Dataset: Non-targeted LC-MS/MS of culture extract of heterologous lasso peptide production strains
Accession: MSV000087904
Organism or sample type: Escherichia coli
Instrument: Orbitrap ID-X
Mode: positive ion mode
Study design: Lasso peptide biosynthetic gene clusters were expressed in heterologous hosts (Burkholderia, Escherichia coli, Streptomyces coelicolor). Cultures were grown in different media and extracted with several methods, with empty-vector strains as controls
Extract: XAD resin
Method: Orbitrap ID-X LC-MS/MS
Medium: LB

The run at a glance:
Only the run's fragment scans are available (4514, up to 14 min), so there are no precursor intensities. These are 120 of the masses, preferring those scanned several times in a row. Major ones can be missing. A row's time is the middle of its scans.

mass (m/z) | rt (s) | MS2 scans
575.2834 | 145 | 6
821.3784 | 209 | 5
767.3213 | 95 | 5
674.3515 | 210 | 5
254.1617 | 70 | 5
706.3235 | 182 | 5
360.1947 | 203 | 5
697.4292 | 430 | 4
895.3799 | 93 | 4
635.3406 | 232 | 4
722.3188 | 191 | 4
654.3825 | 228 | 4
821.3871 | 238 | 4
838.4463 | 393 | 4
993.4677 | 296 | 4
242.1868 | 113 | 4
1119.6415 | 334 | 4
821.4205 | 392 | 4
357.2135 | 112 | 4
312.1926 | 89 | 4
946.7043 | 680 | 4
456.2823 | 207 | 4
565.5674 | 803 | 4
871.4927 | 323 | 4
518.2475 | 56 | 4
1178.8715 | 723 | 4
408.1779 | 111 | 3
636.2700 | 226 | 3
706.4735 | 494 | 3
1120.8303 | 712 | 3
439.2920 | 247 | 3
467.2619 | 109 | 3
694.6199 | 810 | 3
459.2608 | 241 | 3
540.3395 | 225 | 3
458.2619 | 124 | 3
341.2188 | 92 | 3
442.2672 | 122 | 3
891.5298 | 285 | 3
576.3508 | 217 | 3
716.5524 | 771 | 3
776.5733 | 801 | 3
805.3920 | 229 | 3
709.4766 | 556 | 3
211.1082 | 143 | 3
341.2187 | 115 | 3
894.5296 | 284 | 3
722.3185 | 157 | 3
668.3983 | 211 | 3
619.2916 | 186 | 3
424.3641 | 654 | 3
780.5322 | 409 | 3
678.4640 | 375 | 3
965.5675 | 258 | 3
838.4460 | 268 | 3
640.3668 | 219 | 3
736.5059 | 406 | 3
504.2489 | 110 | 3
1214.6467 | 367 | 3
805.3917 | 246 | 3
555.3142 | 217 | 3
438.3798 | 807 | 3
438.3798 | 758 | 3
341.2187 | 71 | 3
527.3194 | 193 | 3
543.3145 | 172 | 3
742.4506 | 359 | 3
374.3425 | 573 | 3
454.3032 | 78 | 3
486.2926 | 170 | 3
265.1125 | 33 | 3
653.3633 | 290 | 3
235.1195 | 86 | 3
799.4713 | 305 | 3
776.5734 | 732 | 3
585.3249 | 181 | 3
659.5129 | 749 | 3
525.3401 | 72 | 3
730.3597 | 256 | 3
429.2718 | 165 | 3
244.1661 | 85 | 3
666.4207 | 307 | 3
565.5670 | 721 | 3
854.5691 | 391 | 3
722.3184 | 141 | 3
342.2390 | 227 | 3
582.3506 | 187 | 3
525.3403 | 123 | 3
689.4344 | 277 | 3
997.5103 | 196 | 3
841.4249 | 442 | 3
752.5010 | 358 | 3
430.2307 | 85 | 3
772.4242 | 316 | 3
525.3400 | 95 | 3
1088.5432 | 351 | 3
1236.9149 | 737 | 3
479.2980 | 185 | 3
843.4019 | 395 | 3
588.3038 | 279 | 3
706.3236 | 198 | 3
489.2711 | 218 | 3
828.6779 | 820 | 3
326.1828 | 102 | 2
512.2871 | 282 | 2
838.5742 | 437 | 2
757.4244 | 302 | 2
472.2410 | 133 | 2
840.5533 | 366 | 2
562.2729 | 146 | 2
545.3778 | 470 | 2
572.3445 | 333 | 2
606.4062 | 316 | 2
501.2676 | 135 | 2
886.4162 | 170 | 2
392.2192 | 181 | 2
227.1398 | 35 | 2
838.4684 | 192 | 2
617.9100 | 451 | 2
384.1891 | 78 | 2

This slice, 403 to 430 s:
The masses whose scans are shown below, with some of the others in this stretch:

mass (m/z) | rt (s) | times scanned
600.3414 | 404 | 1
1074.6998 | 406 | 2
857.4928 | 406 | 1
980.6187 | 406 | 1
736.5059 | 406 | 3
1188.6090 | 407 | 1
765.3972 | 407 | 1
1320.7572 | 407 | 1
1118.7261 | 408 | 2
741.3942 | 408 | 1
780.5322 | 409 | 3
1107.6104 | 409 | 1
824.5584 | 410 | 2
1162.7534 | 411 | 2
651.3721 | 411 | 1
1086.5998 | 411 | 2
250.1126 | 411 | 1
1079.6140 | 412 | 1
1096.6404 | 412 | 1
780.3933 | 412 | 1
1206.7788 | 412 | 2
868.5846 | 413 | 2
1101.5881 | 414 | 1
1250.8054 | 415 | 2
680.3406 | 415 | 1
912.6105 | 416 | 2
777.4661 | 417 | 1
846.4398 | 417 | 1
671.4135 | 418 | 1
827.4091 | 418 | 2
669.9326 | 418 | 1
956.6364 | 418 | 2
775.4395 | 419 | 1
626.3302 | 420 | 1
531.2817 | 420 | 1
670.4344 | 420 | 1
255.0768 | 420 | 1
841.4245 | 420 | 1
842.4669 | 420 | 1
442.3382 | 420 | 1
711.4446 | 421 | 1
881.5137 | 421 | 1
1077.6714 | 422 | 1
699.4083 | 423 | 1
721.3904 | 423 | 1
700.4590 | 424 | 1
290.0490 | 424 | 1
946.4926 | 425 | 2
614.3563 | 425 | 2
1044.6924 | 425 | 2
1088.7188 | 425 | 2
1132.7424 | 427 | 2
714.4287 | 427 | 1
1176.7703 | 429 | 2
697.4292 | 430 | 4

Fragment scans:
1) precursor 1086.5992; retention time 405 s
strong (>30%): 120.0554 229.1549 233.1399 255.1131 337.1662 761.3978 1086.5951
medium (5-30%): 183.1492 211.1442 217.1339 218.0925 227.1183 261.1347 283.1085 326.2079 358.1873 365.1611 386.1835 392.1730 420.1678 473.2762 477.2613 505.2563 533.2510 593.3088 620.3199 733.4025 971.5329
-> By mass alone: 120.0554 C6H6N3+.

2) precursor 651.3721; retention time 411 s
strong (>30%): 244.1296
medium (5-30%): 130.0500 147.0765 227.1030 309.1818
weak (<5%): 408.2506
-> Composition C31H51N6O9+; not identified further.
Assigned peaks: 130.0500: C5H8NO3+ | 147.0765: C5H11N2O3+ | 227.1030: C10H15N2O4+ | 244.1296: C10H18N3O4+

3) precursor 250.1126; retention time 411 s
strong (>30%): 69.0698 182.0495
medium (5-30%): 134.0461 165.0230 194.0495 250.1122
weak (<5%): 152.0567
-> Likely formula C11H15N5S ([M+H]+, ion C11H16N5S+).
Ranked candidates for C11H15N5S [M+H]+: N-(3-methylbut-2-enyl)-2-methylsulfanyl-7H-purin-6-amine, CSc1nc(NCC=C(C)C)c2[nH]cnc2n1 (34%) | something else (66%)
Assigned peaks: 69.0698: C5H9+ | 134.0461: C5H4N5+ | 165.0230: C6H5N4S+ loss of C5H11N | 182.0495: C6H8N5S+ loss of C5H8 | 194.0495: C7H8N5S+ loss of C4H8 | 250.1122: C11H16N5S+ (precursor)

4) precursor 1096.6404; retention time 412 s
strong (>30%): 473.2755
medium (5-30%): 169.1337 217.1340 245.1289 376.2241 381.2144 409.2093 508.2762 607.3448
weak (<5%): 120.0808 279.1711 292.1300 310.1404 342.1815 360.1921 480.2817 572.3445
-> Best ion formula, uncertain: C54H86N11O13+.
Assigned peaks: 120.0808: C8H10N+ | 169.1337: C9H17N2O+ | 217.1340: C13H17N2O+ | 245.1289: C14H17N2O2+ | 279.1711: C15H23N2O3+

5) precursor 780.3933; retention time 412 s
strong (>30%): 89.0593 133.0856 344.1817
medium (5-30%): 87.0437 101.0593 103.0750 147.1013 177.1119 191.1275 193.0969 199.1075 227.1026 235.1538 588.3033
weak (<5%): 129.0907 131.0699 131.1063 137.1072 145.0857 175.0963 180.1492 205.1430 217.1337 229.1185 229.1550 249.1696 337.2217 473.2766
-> By mass alone: 89.0593 C4H9O2+, 87.0437 C4H7O2+.

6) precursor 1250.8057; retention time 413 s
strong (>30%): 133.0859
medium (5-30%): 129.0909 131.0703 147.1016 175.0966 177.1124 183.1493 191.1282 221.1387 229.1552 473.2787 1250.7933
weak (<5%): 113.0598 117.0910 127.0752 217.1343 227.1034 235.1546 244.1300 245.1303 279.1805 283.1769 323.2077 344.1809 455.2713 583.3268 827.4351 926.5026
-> By mass alone: 147.1016 C7H15O3+, 133.0859 C6H13O3+, 131.0703 C6H11O3+.

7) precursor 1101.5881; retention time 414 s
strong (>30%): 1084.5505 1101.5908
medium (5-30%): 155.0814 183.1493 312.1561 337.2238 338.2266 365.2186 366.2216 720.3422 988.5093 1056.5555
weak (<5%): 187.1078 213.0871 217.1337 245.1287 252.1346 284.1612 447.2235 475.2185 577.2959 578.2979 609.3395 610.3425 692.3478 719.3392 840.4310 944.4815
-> Best ion formula, uncertain: C53H77N14O12+.

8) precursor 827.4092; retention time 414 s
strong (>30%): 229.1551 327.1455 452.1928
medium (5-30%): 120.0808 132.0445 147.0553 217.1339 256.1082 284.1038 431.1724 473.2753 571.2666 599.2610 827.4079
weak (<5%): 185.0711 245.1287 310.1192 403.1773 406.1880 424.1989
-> Likely formula C43H54N8O9 ([M+H]+, ion C43H55N8O9+).
Assigned peaks: 120.0808: C8H10N+ | 132.0445: C8H6NO+ | 147.0553: C8H7N2O+ | 185.0711: C11H9N2O+ | 217.1339: C13H17N2O+ | 229.1551: C11H21N2O3+ | 256.1082: C14H14N3O2+ | 284.1038: C15H14N3O3+ | 599.2610: C32H35N6O6+ | 827.4079: C43H55N8O9+ (precursor)

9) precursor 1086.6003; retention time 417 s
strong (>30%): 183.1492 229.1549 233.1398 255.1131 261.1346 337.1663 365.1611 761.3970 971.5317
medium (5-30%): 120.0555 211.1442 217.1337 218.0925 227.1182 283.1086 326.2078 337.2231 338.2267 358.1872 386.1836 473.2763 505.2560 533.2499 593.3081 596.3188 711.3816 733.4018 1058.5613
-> By mass alone: 120.0555 C6H6N3+.

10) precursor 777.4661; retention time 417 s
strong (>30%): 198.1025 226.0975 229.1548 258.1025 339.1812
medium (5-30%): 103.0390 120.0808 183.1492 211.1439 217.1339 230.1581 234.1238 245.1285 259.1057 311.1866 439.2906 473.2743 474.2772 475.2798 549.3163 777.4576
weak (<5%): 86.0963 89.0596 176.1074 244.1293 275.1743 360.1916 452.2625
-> By mass alone: 120.0808 C8H10N+, 103.0390 C4H7O3+.

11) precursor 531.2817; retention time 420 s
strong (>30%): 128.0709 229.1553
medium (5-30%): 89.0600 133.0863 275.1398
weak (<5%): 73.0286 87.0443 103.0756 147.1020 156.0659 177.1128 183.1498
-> By mass alone: 133.0863 C6H13O3+, 128.0709 C6H10NO2+, 89.0600 C4H9O2+. Ranked ion formulas (unconfirmed): C27H39N4O7+ 0.11.

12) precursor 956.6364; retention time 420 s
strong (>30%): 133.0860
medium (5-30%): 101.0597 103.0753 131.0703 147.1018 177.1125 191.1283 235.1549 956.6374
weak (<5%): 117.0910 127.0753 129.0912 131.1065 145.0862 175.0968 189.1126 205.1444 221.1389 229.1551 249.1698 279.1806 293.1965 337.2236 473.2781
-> By mass alone: 147.1018 C7H15O3+, 133.0860 C6H13O3+, 131.0703 C6H11O3+, 103.0753 C5H11O2+, 101.0597 C5H9O2+.

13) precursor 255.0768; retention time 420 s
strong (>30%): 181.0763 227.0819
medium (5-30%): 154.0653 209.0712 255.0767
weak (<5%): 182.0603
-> Likely formula C14H10N2O3 ([M+H]+, ion C14H11N2O3+).
Ranked candidates for C14H10N2O3 [M+H]+: O=C(O)c1cc2c([nH]c3ccccc32)c(C=CO)n1 (in silico) (6%) | 9H-Pyrido(3,4-b)indole-3-carboxylic acid, 1-acetyl-, CC(=O)c1nc(C(=O)O)cc2c1[nH]c1ccccc12 (6%) | 5-methyl-4-oxo-1H-1,10-phenanthroline-2-carboxylic acid, Cc1cc2cccnc2c2[nH]c(C(=O)O)cc(=O)c12 (3%) | something else (85%)
Assigned peaks: 154.0653: C11H8N+ | 181.0763: C12H9N2+ loss of C2H2O3 | 209.0712: C13H9N2O+ loss of CH2O2 | 227.0819: C13H11N2O2+ loss of CO | 255.0767: C14H11N2O3+ (precursor)

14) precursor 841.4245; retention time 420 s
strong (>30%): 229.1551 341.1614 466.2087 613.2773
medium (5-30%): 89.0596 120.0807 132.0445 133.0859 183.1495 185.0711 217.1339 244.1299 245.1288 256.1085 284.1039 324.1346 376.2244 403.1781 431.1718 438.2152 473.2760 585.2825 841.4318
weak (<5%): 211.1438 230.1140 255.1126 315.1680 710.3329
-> Best ion formula, uncertain: C44H57N8O9+.
Assigned peaks: 120.0807: C8H10N+ | 132.0445: C8H6NO+ | 183.1495: C10H19N2O+ | 185.0711: C11H9N2O+ | 211.1438: C11H19N2O2+ | 217.1339: C13H17N2O+ | 229.1551: C11H21N2O3+ | 245.1288: C14H17N2O2+ | 255.1126: C15H15N2O2+ | 256.1085: C14H14N3O2+ | 284.1039: C15H14N3O3+ | 324.1346: C18H18N3O3+ | 341.1614: C18H21N4O3+ | 841.4318: C44H57N8O9+ (precursor)

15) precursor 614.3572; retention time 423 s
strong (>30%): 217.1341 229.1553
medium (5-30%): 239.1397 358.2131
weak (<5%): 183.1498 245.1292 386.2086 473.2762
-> Likely formula C32H47N5O7 ([M+H]+, ion C32H48N5O7+).
Assigned peaks: 183.1498: C10H19N2O+ | 217.1341: C13H17N2O+ | 229.1553: C11H21N2O3+ | 239.1397: C12H19N2O3+ | 358.2131: C20H28N3O3+ | 386.2086: C21H28N3O4+

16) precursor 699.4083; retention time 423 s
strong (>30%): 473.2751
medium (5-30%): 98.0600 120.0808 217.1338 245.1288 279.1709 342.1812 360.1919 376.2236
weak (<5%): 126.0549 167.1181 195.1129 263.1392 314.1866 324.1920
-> Likely formula C36H54N6O8 ([M+H]+, ion C36H55N6O8+).
Assigned peaks: 98.0600: C5H8NO+ | 120.0808: C8H10N+ | 126.0549: C6H8NO2+ | 217.1338: C13H17N2O+ | 245.1288: C14H17N2O2+ | 279.1709: C15H23N2O3+ | 314.1866: C18H24N3O2+ | 324.1920: C16H26N3O4+ | 342.1812: C19H24N3O3+ | 360.1919: C19H26N3O4+ | 376.2236: C20H30N3O4+ | 473.2751: C25H37N4O5+

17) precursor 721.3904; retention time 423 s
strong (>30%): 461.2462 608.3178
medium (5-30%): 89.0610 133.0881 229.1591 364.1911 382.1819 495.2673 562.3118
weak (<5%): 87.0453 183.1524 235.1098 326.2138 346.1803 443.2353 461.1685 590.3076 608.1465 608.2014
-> Comes out with scan 16, and the two masses fit one molecule, C36H54N6O8, as [M+H]+ there and [M+Na]+ here. That would make the ion C36H54N6NaO8+.
Assigned peaks: 229.1591: C16H21O+ | 364.1911: C23H26NO3+ | 382.1819: C26H24NO2+ | 590.3076: C33H45NNaO7+ | 608.3178: C33H47NNaO8+

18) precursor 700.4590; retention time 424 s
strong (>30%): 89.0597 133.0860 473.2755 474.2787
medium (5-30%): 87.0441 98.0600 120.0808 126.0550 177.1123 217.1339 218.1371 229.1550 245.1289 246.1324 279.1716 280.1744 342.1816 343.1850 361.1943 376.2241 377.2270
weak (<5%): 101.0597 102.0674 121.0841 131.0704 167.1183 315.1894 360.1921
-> By mass alone: 133.0860 C6H13O3+, 126.0550 C6H8NO2+, 120.0808 C8H10N+, 98.0600 C5H8NO+, 89.0597 C4H9O2+, 87.0441 C4H7O2+.

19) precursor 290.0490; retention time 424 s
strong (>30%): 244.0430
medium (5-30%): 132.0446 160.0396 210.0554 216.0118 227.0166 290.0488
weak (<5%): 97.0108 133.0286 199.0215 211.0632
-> Likely formula C14H11NO4S ([M+H]+, ion C14H12NO4S+).
Assigned peaks: 132.0446: C8H6NO+ | 160.0396: C9H6NO2+ | 199.0215: C12H7OS+ loss of C2H5NO3 | 210.0554: C13H8NO2+ loss of CH4O2S | 216.0118: C11H6NO2S+ loss of C3H6O2 | 227.0166: C13H7O2S+ loss of CH5NO2 | 244.0430: C13H10NO2S+ loss of CH2O2 | 290.0488: C14H12NO4S+ (precursor)

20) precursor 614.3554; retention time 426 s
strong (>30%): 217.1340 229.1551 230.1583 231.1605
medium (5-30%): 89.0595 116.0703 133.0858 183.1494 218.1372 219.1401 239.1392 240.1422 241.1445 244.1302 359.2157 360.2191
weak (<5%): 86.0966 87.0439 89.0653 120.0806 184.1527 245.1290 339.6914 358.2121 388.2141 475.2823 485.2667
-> Likely formula C32H47N5O7 ([M+H]+, ion C32H48N5O7+). A better scan would help confirm this.
Assigned peaks: 87.0439: C4H7O2+ | 116.0703: C5H10NO2+ | 183.1494: C10H19N2O+ | 217.1340: C13H17N2O+ | 229.1551: C11H21N2O3+ | 239.1392: C12H19N2O3+ | 244.1302: C10H18N3O4+ | 360.2191: C22H26N5+ | 475.2823: C26H39N2O6+

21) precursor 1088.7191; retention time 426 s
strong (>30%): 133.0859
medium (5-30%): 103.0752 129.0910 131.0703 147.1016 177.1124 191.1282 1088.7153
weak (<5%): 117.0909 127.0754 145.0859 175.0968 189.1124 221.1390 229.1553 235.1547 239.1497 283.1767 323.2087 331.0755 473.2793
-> By mass alone: 147.1016 C7H15O3+, 133.0859 C6H13O3+, 131.0703 C6H11O3+, 129.0910 C7H13O2+, 103.0752 C5H11O2+.

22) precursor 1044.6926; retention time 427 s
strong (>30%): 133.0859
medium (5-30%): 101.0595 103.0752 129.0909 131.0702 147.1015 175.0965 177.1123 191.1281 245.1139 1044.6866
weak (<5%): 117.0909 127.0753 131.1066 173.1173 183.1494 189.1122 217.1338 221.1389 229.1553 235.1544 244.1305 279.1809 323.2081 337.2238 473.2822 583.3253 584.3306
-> By mass alone: 147.1015 C7H15O3+, 133.0859 C6H13O3+, 131.0702 C6H11O3+, 129.0909 C7H13O2+, 103.0752 C5H11O2+.

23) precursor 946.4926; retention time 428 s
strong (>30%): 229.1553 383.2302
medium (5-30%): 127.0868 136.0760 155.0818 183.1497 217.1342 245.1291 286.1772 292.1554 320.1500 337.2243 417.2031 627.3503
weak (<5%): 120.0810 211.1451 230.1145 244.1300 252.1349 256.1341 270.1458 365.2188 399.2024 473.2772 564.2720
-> By mass alone: 155.0818 C7H11N2O2+, 136.0760 C8H10NO+, 127.0868 C6H11N2O+.

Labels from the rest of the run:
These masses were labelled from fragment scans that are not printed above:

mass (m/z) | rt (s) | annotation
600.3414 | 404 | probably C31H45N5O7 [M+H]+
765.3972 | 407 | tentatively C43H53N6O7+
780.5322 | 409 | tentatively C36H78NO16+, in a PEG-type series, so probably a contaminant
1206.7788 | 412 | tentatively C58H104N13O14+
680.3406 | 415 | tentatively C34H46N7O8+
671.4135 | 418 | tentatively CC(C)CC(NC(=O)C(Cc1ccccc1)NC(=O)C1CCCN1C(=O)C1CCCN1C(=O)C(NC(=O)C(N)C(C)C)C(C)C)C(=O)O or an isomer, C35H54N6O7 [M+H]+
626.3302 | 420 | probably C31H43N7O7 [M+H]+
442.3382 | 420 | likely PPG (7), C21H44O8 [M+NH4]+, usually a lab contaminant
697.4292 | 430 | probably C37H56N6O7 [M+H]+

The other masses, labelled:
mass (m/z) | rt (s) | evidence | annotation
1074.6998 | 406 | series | probably an ethoxylated polymer, one of a series 44.026 Da apart in neutral mass
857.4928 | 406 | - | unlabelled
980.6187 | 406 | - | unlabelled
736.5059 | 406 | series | probably an ethoxylated polymer, one of a series 44.026 Da apart in neutral mass
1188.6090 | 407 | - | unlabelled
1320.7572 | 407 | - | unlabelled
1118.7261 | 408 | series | probably an ethoxylated polymer, one of a series 44.026 Da apart in neutral mass
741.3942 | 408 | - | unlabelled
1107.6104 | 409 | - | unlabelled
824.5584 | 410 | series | probably an ethoxylated polymer, one of a series 44.026 Da apart in neutral mass
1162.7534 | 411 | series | probably an ethoxylated polymer, one of a series 44.026 Da apart in neutral mass
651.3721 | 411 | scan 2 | C31H51N6O9+
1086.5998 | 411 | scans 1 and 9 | unlabelled
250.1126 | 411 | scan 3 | probably C11H15N5S [M+H]+
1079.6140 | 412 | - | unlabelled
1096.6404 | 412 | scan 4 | tentatively C54H86N11O13+
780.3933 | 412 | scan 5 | unlabelled
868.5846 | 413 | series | probably an ethoxylated polymer, one of a series 44.026 Da apart in neutral mass
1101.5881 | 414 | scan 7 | tentatively C53H77N14O12+
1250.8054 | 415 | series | probably an ethoxylated polymer, one of a series 44.026 Da apart in neutral mass
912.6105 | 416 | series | probably an ethoxylated polymer, one of a series 44.026 Da apart in neutral mass
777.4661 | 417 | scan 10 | unlabelled
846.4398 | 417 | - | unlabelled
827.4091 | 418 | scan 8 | probably C43H54N8O9 [M+H]+
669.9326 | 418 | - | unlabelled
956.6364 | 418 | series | probably an ethoxylated polymer, one of a series 44.026 Da apart in neutral mass
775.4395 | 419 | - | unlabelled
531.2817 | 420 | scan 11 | unlabelled
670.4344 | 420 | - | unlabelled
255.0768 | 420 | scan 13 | probably C14H10N2O3 [M+H]+
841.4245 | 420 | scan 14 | tentatively C44H57N8O9+
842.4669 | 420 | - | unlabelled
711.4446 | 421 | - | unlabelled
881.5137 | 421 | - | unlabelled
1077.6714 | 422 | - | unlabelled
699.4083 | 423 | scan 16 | probably C36H54N6O8 [M+H]+
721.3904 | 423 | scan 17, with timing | probably [M+Na]+ of the molecule that gives 699.4083 (C36H54N6O8)
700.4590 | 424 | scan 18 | unlabelled
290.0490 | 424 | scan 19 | probably C14H11NO4S [M+H]+
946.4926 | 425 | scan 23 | unlabelled
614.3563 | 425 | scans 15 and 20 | probably C32H47N5O7 [M+H]+
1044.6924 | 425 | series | probably an ethoxylated polymer, one of a series 44.026 Da apart in neutral mass
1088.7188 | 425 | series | probably an ethoxylated polymer, one of a series 44.026 Da apart in neutral mass
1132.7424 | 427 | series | probably an ethoxylated polymer, one of a series 44.026 Da apart in neutral mass
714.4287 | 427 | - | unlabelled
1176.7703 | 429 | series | probably an ethoxylated polymer, one of a series 44.026 Da apart in neutral mass

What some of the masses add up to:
- At 423 s, 2 masses probably come from one molecule, C36H54N6O8: 699.4083 [M+H]+ and 721.3904 [M+Na]+.